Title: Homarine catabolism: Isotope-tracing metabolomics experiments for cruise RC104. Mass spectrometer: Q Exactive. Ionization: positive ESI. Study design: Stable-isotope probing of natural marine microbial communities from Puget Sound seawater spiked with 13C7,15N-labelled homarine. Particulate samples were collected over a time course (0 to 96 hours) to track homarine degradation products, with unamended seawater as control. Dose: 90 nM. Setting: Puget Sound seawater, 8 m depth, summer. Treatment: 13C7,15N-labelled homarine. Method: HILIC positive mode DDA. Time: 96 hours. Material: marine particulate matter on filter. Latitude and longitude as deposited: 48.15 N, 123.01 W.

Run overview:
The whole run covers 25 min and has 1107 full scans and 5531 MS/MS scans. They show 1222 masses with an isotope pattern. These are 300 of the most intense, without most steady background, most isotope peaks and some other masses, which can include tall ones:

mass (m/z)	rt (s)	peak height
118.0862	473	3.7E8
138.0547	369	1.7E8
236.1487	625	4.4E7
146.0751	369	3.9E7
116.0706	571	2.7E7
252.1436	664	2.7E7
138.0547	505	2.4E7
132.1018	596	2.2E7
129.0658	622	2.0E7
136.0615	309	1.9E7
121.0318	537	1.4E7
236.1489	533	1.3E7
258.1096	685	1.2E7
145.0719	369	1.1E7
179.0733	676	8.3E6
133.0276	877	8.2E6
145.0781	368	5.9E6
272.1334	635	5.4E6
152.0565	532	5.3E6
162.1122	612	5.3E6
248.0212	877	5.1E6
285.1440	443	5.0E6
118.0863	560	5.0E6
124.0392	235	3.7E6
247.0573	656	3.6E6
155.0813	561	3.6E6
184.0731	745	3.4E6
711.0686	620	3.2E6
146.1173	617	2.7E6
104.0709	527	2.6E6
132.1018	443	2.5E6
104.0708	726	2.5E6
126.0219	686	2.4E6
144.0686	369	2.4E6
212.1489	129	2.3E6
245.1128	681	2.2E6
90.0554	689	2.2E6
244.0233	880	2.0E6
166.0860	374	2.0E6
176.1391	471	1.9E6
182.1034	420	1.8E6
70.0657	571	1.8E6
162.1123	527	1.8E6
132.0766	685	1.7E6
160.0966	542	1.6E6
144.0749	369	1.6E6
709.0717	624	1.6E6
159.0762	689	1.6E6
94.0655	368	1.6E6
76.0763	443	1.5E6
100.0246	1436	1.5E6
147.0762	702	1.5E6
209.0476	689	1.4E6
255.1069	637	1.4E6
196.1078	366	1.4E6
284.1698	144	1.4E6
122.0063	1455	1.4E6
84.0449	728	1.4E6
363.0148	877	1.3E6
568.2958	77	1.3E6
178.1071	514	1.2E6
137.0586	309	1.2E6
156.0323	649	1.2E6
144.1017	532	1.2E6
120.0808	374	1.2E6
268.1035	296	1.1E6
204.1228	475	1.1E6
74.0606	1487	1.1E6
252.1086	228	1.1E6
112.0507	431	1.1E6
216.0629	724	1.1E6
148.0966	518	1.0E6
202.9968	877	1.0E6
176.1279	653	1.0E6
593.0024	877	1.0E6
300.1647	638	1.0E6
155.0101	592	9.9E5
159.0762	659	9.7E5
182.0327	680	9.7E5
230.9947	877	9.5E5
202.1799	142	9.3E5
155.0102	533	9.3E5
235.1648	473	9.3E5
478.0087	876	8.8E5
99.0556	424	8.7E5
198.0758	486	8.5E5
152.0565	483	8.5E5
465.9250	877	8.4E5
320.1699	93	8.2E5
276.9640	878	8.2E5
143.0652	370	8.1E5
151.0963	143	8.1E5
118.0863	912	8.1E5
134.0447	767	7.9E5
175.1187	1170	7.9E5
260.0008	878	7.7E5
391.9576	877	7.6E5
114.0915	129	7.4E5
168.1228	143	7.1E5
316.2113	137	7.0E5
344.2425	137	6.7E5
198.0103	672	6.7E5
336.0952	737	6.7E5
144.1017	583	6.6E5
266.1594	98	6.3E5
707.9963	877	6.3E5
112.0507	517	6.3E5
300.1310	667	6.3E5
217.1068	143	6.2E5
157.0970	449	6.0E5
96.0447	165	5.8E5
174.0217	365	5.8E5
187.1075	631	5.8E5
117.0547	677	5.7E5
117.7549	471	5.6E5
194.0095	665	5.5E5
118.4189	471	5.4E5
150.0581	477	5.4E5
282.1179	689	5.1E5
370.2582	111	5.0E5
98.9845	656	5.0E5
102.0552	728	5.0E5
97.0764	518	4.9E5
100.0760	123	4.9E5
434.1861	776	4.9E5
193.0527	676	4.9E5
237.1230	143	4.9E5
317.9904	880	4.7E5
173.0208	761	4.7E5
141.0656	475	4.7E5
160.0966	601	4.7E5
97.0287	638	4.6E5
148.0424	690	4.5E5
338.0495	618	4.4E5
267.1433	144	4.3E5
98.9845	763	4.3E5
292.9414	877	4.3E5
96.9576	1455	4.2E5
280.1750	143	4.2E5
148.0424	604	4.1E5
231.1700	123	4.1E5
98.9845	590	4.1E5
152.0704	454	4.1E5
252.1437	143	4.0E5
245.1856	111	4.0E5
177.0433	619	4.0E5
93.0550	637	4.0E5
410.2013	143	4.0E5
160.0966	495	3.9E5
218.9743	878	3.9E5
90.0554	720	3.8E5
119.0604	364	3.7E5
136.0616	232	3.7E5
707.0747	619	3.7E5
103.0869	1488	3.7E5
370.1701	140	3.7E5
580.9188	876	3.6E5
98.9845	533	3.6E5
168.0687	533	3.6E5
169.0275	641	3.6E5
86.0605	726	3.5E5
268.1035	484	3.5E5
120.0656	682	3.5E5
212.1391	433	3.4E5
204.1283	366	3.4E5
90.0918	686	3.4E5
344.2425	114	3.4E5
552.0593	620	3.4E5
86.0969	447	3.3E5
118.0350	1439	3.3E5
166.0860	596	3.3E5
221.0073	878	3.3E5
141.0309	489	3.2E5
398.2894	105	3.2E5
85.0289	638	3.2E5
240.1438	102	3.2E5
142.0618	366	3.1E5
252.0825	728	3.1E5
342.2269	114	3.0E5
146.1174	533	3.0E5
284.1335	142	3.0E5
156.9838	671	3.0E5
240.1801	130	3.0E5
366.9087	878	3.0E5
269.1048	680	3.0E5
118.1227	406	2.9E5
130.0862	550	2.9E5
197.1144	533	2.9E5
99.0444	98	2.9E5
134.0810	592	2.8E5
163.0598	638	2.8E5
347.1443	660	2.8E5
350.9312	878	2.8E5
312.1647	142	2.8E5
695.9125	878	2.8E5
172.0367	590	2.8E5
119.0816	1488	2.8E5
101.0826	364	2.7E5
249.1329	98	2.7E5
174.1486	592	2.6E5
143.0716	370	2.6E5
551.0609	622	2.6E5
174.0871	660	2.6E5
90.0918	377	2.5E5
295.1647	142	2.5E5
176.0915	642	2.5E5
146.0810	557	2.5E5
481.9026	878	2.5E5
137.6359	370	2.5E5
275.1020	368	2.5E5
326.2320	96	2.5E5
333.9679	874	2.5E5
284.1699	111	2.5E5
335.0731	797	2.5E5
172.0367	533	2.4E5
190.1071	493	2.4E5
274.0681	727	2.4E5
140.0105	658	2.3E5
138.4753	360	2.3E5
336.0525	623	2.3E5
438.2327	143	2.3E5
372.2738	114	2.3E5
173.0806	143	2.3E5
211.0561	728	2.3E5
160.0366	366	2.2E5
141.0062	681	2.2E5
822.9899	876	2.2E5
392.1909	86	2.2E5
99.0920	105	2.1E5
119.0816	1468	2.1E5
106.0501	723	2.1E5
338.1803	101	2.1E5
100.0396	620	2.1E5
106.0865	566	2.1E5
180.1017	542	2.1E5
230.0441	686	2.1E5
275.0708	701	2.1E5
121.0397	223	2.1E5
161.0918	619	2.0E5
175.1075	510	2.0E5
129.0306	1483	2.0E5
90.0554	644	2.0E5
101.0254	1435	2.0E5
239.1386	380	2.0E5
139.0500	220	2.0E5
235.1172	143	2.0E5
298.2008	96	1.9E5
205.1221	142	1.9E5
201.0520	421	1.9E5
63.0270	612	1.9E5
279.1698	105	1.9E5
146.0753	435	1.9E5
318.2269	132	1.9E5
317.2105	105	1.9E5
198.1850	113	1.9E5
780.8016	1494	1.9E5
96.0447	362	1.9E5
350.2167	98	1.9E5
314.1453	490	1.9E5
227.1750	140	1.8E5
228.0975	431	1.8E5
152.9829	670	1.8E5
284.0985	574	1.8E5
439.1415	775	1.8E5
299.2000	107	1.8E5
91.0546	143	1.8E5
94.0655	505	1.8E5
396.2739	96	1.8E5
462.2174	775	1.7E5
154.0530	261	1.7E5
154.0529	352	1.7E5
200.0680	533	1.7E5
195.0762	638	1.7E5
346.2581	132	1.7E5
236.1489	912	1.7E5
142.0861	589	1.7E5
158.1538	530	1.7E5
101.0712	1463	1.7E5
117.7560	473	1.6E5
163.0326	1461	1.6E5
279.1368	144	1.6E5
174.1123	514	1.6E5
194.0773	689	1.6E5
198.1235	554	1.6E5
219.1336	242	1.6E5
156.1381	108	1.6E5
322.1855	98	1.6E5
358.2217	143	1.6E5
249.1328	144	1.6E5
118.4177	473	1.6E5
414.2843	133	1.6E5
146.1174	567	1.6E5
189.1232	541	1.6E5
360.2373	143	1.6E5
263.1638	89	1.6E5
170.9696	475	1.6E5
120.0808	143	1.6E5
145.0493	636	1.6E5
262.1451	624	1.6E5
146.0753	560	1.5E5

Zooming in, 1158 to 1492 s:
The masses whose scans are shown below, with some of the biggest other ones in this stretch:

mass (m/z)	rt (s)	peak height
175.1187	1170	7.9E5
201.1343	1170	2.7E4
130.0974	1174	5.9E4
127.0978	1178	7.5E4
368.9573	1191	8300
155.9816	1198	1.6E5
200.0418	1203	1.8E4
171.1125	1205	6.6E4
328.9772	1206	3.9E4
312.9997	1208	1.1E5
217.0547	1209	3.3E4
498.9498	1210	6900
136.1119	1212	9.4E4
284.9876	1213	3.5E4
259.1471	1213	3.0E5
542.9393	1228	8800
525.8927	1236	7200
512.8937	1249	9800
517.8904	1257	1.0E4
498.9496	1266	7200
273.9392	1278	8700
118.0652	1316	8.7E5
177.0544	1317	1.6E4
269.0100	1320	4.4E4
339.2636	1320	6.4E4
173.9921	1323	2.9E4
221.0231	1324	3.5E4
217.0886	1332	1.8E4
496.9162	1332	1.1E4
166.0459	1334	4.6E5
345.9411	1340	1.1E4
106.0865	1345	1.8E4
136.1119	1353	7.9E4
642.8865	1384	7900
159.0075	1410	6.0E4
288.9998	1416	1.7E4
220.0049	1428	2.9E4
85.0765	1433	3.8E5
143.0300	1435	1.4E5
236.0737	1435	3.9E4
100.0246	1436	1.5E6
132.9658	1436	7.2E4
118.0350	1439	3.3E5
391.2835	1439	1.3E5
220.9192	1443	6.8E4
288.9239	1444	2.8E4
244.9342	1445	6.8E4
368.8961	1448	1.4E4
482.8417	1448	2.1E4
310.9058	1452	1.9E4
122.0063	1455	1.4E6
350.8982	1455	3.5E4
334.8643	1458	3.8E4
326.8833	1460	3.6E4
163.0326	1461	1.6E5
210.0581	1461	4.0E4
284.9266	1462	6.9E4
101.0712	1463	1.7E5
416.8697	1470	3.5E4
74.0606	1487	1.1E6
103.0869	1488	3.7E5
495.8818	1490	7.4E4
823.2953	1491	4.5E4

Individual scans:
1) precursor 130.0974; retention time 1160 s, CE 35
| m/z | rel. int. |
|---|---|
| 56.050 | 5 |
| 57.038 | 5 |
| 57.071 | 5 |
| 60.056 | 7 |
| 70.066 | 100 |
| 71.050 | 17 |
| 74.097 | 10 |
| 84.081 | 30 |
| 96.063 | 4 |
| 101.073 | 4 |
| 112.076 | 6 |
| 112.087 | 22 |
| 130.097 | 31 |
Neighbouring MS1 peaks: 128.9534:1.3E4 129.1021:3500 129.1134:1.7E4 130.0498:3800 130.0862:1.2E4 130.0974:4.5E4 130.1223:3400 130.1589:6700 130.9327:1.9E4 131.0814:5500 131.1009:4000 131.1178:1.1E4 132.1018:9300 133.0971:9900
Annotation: Composition C5H12N3O+; not identified further. May be an in-source fragment. Confidence 1.00.
Peak formulas, by exact mass:
  56.050: C3H6N+ (loss of C2H6N2O)
  57.071: C4H9+ (loss of CH3N3O)
  70.066: C4H8N+ (loss of CH4N2O)
  71.050: C4H7O+ (loss of CH5N3)
  74.097: C4H12N+ (loss of CN2O)
  112.087: C5H10N3+ (loss of H2O)
  130.097: C5H12N3O+ (precursor)

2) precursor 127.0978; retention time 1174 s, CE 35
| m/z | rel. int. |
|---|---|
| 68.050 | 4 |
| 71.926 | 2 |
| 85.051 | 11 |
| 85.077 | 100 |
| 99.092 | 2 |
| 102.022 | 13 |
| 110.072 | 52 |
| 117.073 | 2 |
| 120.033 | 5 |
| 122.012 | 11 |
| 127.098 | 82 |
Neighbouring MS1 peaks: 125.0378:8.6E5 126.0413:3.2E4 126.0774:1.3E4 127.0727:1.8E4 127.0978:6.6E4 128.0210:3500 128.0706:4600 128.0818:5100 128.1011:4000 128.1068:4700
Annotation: Ion C5H11N4+, likely [M+H]+ of C5H10N4; structure open. Confidence 0.73.
Candidates for C5H10N4 [M+H]+, with the chance of each:
  0.37 2-(3-cyanopropyl)guanidine, N#CCCCN=C(N)N
  0.63 something else
Peak formulas, by exact mass:
  68.050: C4H6N+ (loss of CH5N3)
  85.077: C4H9N2+ (loss of CH2N2)
  110.072: C5H8N3+ (loss of NH3)
  127.098: C5H11N4+ (precursor)

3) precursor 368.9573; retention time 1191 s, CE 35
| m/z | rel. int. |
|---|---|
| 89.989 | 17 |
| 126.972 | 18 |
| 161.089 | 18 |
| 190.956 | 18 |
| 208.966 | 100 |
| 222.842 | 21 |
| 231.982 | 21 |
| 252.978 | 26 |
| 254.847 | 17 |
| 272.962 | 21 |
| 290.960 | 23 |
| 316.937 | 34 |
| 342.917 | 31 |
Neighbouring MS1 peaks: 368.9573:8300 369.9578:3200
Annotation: Reads as inorganic or metal-containing ion. Confidence 0.65.

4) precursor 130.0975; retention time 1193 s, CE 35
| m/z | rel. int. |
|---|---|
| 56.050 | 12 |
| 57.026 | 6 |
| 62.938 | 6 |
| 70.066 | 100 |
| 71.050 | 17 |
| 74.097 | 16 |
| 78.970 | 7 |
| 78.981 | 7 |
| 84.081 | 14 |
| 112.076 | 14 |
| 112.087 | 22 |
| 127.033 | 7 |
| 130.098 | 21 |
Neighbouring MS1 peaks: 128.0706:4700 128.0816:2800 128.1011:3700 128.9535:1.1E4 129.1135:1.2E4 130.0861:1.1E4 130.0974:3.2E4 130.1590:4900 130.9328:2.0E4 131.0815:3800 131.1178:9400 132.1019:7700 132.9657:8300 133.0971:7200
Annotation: Composition C5H12N3O+; not identified further. May be an in-source fragment. Confidence 0.99.
Peak formulas, by exact mass:
  56.050: C3H6N+ (loss of C2H6N2O)
  70.066: C4H8N+ (loss of CH4N2O)
  71.050: C4H7O+ (loss of CH5N3)
  74.097: C4H12N+ (loss of CN2O)
  112.087: C5H10N3+ (loss of H2O)
  130.098: C5H12N3O+ (precursor)

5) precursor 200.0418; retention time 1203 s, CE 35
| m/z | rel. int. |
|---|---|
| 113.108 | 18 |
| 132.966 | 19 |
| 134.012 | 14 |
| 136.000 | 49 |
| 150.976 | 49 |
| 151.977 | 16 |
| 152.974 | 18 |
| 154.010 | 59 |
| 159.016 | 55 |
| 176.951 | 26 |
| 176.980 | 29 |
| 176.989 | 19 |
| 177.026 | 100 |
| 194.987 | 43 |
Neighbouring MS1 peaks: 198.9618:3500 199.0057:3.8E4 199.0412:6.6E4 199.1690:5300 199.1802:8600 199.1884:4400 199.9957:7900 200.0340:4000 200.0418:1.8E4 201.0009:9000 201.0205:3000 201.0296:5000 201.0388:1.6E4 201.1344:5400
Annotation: Unassigned.

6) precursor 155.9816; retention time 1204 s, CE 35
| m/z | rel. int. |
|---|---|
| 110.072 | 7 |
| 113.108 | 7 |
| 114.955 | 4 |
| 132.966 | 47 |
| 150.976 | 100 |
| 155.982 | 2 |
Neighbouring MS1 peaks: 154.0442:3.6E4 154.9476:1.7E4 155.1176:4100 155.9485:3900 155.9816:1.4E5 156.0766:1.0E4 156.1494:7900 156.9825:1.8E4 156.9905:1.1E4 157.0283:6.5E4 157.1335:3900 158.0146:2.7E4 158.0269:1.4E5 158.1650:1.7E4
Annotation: Reads as inorganic or metal-containing ion. Confidence 0.80.

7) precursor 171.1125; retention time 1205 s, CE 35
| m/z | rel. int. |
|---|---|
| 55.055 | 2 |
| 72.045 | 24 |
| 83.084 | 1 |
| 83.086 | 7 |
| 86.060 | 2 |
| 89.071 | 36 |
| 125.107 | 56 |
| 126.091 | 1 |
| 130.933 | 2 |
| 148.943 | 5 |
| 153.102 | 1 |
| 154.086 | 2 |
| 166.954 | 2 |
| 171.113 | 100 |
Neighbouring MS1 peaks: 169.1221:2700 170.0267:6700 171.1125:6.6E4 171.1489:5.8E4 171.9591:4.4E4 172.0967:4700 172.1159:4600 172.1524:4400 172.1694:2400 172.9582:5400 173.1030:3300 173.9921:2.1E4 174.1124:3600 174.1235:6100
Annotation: Ion C8H15N2O2+, likely [M+H]+ of C8H14N2O2; structure open. Confidence 0.82. Class: Carboxylic acids and derivatives.
Peak formulas, by exact mass:
  72.045: C3H6NO+ (loss of C5H9NO)
  83.086: C6H11+ (loss of C2H4N2O2)
  89.071: C3H9N2O+ (loss of C5H6O)
  125.107: C7H13N2+ (loss of CH2O2)
  154.086: C8H12NO2+ (loss of NH3)
  171.113: C8H15N2O2+ (precursor)

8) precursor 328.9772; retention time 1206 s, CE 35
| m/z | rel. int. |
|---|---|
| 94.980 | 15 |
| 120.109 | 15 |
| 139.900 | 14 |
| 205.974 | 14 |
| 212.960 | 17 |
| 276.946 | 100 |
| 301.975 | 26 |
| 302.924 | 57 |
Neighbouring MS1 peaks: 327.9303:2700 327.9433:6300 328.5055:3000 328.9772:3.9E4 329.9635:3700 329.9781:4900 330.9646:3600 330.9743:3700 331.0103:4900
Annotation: Reads as inorganic or metal-containing ion. Confidence 0.65.

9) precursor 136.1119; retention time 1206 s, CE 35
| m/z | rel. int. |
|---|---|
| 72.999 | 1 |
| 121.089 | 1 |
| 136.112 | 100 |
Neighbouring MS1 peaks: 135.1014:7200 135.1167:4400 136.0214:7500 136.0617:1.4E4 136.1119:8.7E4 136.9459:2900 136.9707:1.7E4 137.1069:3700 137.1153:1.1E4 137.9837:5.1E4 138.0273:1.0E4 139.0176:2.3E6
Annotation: Composition C9H14N+; not identified further. A better scan would help confirm this. Confidence 0.98.
Peak formulas, by exact mass:
  121.089: C8H11N+•
  136.112: C9H14N+ (precursor)

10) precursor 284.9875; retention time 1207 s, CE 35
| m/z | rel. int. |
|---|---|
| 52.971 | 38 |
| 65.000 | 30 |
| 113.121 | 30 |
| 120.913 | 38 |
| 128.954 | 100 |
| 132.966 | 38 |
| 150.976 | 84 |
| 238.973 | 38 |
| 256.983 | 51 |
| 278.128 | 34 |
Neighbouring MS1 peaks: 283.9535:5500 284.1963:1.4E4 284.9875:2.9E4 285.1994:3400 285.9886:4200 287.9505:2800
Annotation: Reads as inorganic or metal-containing ion. Confidence 0.65.

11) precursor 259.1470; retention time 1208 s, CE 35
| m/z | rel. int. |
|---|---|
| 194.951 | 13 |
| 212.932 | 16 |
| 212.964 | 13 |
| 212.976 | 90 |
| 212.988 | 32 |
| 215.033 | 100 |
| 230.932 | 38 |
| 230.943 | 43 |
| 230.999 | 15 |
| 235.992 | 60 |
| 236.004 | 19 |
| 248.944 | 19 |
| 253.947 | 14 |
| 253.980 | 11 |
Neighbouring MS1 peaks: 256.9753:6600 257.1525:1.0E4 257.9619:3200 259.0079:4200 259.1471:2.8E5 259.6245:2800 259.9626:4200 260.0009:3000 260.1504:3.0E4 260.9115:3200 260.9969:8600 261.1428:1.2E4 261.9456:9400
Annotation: Reads as inorganic or metal-containing ion. A better scan would help confirm this. Confidence 0.78.

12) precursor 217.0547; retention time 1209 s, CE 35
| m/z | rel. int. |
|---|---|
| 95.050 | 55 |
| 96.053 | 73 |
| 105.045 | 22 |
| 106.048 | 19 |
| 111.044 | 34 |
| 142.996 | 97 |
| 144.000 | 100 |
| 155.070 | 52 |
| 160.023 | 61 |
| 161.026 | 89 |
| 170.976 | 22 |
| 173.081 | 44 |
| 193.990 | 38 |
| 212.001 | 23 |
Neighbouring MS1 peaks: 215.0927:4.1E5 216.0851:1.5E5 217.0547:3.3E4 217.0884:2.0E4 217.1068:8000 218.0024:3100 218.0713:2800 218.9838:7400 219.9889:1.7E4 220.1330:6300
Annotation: Low-mass fragments fit 155.070 C8H11O3+, 111.044 C6H7O2+, 105.045 C6H5N2+, 95.050 C6H7O+.

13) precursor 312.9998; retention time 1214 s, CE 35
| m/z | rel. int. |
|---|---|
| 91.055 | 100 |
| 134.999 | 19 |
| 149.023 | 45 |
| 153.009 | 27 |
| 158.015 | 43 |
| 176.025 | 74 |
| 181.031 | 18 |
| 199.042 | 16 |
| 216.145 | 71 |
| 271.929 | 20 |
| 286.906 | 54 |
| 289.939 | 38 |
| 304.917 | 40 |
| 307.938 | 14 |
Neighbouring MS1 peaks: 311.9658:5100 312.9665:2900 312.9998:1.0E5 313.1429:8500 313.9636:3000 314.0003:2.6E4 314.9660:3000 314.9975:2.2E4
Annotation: Low-mass fragments fit 149.023 C8H5O3+, 91.055 C7H7+.

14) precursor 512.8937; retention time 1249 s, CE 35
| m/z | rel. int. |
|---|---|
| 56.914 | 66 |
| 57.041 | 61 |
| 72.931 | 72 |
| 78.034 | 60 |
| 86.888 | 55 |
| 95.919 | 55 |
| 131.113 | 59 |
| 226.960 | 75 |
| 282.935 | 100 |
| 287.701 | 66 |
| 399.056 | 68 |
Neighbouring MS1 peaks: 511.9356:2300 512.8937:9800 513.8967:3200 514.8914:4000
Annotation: Reads as inorganic or metal-containing ion. Confidence 0.65.

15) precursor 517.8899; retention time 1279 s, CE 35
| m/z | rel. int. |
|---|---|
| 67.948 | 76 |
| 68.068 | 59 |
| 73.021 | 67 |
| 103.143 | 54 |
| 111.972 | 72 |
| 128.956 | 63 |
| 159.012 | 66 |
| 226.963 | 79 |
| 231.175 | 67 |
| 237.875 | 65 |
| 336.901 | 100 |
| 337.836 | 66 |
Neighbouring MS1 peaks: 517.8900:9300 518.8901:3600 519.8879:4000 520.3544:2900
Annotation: Reads as inorganic or metal-containing ion. Confidence 0.65.

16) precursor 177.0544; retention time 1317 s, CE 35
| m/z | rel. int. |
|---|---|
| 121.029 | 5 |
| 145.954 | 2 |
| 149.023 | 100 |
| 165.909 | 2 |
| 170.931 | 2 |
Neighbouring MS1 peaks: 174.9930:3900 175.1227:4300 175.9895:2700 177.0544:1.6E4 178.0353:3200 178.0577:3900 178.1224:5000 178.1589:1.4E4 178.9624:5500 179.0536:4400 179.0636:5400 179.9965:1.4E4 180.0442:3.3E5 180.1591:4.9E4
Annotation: Composition C10H9O3+; not identified further. Confidence 0.97.
Peak formulas, by exact mass:
  121.029: C7H5O2+ (loss of C3H4O)
  149.023: C8H5O3+ (loss of C2H4)

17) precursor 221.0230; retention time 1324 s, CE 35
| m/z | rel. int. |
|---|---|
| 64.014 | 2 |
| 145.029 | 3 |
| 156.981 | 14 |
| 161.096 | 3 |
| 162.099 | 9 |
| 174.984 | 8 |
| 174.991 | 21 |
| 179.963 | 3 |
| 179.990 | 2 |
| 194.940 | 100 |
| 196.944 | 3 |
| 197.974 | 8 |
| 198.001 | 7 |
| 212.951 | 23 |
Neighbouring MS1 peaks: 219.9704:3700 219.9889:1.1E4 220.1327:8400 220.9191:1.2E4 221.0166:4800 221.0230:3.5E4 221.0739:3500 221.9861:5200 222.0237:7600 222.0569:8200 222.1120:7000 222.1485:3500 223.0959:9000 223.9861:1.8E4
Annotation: Reads as inorganic or metal-containing ion. Confidence 0.80.

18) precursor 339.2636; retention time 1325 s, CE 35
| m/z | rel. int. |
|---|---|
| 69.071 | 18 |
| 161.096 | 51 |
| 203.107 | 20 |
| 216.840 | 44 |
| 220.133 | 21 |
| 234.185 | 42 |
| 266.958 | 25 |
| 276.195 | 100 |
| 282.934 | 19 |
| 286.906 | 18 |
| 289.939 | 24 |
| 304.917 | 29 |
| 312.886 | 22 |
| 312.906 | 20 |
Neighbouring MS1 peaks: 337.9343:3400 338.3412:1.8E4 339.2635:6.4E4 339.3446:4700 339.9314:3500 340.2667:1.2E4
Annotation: No confident match or formula.

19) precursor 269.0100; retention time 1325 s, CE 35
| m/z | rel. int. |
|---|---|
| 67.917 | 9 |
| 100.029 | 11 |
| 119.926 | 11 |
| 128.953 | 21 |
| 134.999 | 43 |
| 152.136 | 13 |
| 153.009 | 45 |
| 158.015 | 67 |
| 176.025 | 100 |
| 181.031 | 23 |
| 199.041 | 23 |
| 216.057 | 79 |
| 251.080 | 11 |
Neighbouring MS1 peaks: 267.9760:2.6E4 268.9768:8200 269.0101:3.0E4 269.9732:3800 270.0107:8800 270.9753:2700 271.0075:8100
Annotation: Reads as metal adduct ion. Confidence 0.51.

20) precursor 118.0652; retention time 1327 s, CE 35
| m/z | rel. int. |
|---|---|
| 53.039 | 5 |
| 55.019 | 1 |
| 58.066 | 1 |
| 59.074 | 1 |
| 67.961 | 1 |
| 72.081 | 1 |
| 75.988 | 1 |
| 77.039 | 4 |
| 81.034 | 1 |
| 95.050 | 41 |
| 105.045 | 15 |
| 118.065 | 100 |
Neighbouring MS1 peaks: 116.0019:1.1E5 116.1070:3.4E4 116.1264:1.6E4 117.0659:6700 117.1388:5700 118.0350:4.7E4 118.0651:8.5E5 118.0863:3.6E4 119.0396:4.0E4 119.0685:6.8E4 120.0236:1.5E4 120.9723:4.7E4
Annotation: Best ion formula, uncertain: C8H8N+.

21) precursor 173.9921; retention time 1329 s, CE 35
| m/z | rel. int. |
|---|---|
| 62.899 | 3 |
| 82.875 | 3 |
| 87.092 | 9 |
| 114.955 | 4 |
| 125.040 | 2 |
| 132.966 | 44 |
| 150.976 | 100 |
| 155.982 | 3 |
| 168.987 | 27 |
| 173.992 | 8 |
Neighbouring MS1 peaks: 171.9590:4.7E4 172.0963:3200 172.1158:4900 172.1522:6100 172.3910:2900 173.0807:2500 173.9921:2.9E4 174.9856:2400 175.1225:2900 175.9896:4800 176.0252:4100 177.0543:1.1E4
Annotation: Reads as inorganic or metal-containing ion. Confidence 0.80.

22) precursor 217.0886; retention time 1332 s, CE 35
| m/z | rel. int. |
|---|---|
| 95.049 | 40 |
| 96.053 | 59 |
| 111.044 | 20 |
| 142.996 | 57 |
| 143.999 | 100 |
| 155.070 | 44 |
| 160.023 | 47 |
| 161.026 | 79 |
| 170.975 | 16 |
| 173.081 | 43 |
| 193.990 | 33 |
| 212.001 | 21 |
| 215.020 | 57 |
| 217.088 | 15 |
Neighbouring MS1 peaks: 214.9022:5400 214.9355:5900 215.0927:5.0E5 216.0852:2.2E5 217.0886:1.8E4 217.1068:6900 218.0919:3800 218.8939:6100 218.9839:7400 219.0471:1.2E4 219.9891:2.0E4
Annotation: Precursor loses C4H8 to 161.026. Low-mass fragments fit 155.070 C8H11O3+, 111.044 C6H7O2+, 95.049 C6H7O+.

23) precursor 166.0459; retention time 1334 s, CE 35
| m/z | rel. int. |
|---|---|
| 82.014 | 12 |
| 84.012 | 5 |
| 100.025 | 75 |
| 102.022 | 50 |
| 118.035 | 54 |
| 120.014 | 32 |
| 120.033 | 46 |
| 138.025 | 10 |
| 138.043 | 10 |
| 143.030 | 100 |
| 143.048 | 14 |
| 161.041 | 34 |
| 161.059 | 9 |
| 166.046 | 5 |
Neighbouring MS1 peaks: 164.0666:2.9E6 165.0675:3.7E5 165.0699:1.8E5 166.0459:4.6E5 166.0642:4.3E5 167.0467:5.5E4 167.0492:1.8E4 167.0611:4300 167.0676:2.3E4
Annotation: Likely magnesium adduct ion: MgC5H8N3O2+. Confidence 0.85. The spectrum may be mixed.

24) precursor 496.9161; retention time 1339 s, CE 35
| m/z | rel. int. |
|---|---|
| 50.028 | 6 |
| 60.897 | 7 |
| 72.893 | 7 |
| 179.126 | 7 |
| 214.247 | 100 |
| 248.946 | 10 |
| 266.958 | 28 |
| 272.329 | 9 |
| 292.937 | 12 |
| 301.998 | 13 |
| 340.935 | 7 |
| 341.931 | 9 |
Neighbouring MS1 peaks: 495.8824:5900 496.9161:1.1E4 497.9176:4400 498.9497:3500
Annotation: Reads as inorganic or metal-containing ion. Confidence 0.80.

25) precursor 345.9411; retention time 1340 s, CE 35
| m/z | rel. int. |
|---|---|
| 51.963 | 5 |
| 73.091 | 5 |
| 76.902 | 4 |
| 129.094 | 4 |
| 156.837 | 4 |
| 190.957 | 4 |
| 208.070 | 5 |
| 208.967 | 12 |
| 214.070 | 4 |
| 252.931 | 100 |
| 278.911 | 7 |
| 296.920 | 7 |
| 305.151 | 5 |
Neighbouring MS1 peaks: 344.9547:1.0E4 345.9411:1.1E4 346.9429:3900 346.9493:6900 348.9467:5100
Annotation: Reads as inorganic or metal-containing ion. Confidence 0.80.

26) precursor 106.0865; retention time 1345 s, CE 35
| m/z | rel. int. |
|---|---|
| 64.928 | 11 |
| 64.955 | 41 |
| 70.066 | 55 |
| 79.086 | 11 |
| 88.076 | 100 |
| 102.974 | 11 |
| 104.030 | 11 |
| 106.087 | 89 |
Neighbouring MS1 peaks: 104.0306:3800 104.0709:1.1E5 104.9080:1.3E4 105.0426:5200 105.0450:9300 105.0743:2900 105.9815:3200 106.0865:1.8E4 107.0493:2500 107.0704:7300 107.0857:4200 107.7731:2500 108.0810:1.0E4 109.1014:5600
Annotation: Composition C4H12NO2+; not identified further. This ion alone may not settle the call. Confidence 0.97.
Peak formulas, by exact mass:
  70.066: C4H8N+ (loss of 2 H2O)
  88.076: C4H10NO+ (loss of H2O)
  106.087: C4H12NO2+ (precursor)

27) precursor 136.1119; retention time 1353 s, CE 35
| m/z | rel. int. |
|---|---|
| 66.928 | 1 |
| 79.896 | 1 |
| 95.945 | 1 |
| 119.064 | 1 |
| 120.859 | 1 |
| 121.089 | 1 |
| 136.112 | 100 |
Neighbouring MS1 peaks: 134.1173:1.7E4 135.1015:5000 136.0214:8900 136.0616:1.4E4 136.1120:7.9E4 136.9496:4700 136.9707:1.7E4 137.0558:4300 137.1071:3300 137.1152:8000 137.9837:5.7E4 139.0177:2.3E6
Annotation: Composition C9H14N+; not identified further.

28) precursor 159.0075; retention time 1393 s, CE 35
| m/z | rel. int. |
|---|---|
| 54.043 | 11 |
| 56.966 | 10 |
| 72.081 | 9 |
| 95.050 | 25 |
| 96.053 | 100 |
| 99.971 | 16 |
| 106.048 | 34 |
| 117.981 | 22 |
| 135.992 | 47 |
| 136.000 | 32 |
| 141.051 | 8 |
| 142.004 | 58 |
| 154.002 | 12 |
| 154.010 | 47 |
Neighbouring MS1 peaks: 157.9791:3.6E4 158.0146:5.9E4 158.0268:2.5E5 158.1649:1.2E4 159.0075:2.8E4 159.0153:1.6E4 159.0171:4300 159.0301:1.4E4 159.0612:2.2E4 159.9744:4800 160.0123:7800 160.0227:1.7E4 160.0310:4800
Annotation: Unknown. The spectrum may be mixed.

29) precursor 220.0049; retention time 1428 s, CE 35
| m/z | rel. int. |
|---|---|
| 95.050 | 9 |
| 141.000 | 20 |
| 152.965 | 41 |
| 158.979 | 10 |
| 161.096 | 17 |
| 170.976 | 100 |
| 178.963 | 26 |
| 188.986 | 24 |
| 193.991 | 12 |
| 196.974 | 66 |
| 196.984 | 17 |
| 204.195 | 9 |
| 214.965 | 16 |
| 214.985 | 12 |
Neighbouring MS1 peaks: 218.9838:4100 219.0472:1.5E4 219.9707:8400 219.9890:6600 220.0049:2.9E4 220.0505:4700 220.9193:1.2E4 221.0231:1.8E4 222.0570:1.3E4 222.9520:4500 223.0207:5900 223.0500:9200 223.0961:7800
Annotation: Reads as inorganic or metal-containing ion. Confidence 0.65.

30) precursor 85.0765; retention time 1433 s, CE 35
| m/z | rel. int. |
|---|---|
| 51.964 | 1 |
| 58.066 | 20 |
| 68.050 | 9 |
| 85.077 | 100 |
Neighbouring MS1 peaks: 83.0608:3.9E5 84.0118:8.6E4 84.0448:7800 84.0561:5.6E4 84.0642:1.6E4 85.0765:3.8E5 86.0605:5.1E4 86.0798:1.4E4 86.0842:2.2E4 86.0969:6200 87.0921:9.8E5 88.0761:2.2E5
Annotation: Composition C4H9N2+; not identified further. Confidence 0.91.
Peak formulas, by exact mass:
  58.066: C3H8N+ (loss of HCN)
  68.050: C4H6N+ (loss of NH3)
  85.077: C4H9N2+ (precursor)

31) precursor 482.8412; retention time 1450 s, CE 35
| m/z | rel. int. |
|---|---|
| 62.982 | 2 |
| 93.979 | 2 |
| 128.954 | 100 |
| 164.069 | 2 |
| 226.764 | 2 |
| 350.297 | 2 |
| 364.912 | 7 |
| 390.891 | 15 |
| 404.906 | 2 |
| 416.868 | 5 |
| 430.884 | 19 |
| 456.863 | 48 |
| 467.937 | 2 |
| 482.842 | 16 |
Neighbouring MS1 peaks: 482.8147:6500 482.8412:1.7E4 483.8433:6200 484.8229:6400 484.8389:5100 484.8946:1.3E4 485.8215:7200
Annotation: Reads as inorganic or metal-containing ion. Confidence 0.80.

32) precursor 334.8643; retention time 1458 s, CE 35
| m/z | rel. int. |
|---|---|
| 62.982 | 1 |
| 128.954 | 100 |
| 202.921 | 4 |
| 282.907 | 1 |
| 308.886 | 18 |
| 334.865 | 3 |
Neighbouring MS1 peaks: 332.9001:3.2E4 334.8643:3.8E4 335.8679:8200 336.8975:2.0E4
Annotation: Reads as inorganic or metal-containing ion. Confidence 0.80.

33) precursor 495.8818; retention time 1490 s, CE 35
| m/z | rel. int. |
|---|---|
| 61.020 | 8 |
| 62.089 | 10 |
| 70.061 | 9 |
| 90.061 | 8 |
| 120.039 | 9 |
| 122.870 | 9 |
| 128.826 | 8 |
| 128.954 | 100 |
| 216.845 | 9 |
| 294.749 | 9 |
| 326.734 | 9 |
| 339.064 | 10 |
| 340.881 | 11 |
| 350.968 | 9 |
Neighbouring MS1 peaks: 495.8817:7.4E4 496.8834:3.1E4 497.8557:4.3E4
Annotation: Reads as inorganic or metal-containing ion. Confidence 0.65.

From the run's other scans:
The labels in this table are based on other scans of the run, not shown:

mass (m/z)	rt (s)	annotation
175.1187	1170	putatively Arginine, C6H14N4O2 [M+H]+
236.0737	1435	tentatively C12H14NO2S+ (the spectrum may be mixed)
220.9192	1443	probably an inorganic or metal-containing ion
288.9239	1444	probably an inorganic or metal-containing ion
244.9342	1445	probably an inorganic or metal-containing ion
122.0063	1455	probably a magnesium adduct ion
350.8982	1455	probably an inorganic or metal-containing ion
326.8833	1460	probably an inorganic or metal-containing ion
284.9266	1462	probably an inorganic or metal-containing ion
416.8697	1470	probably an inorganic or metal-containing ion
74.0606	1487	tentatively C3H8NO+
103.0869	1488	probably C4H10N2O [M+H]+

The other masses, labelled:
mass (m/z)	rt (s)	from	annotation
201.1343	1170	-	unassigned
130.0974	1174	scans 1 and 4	C5H12N3O+
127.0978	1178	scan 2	probably C5H10N4 [M+H]+
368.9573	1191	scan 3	probably an inorganic or metal-containing ion
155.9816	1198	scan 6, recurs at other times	probably an inorganic or metal-containing ion (perhaps background, or a peak's tail)
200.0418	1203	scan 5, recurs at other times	unassigned (perhaps background, or a peak's tail)
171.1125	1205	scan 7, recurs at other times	probably C8H14N2O2 [M+H]+ (perhaps background, or a peak's tail)
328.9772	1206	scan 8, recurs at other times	probably an inorganic or metal-containing ion (perhaps background, or a peak's tail)
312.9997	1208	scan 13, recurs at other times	unassigned (perhaps background, or a peak's tail)
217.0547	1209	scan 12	unassigned
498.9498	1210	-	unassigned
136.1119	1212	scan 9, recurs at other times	probably C9H14N+ (perhaps background, or a peak's tail)
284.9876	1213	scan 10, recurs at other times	probably an inorganic or metal-containing ion (perhaps background, or a peak's tail)
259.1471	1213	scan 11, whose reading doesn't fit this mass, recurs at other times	unassigned (perhaps background, or a peak's tail)
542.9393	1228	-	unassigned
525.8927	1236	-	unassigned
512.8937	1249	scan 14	probably an inorganic or metal-containing ion
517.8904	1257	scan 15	probably an inorganic or metal-containing ion
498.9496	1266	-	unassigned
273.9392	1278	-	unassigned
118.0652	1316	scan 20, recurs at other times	tentatively C8H8N+ (perhaps background, or a peak's tail)
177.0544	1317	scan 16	C10H9O3+
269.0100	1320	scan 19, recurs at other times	probably a metal adduct ion (perhaps background, or a peak's tail)
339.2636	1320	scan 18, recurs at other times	unassigned (perhaps background, or a peak's tail)
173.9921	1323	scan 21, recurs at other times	probably an inorganic or metal-containing ion (perhaps background, or a peak's tail)
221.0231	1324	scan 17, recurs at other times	probably an inorganic or metal-containing ion (perhaps background, or a peak's tail)
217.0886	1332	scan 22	unassigned
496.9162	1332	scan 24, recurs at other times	probably an inorganic or metal-containing ion (perhaps background, or a peak's tail)
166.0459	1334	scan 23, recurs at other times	probably a magnesium adduct ion (perhaps background, or a peak's tail)
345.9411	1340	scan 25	probably an inorganic or metal-containing ion
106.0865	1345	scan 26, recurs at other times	probably C4H12NO2+ (perhaps background, or a peak's tail)
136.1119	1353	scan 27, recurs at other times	probably C9H14N+ (perhaps background, or a peak's tail)
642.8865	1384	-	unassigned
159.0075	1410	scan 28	unassigned
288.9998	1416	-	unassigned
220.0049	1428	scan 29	probably an inorganic or metal-containing ion
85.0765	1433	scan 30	C4H9N2+
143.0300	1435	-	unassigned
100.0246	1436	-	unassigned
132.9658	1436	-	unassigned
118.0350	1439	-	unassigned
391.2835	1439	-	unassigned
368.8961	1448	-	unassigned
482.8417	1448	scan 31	probably an inorganic or metal-containing ion
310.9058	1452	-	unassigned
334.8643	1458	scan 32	probably an inorganic or metal-containing ion
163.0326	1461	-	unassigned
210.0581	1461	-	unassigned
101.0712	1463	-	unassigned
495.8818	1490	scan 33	probably an inorganic or metal-containing ion
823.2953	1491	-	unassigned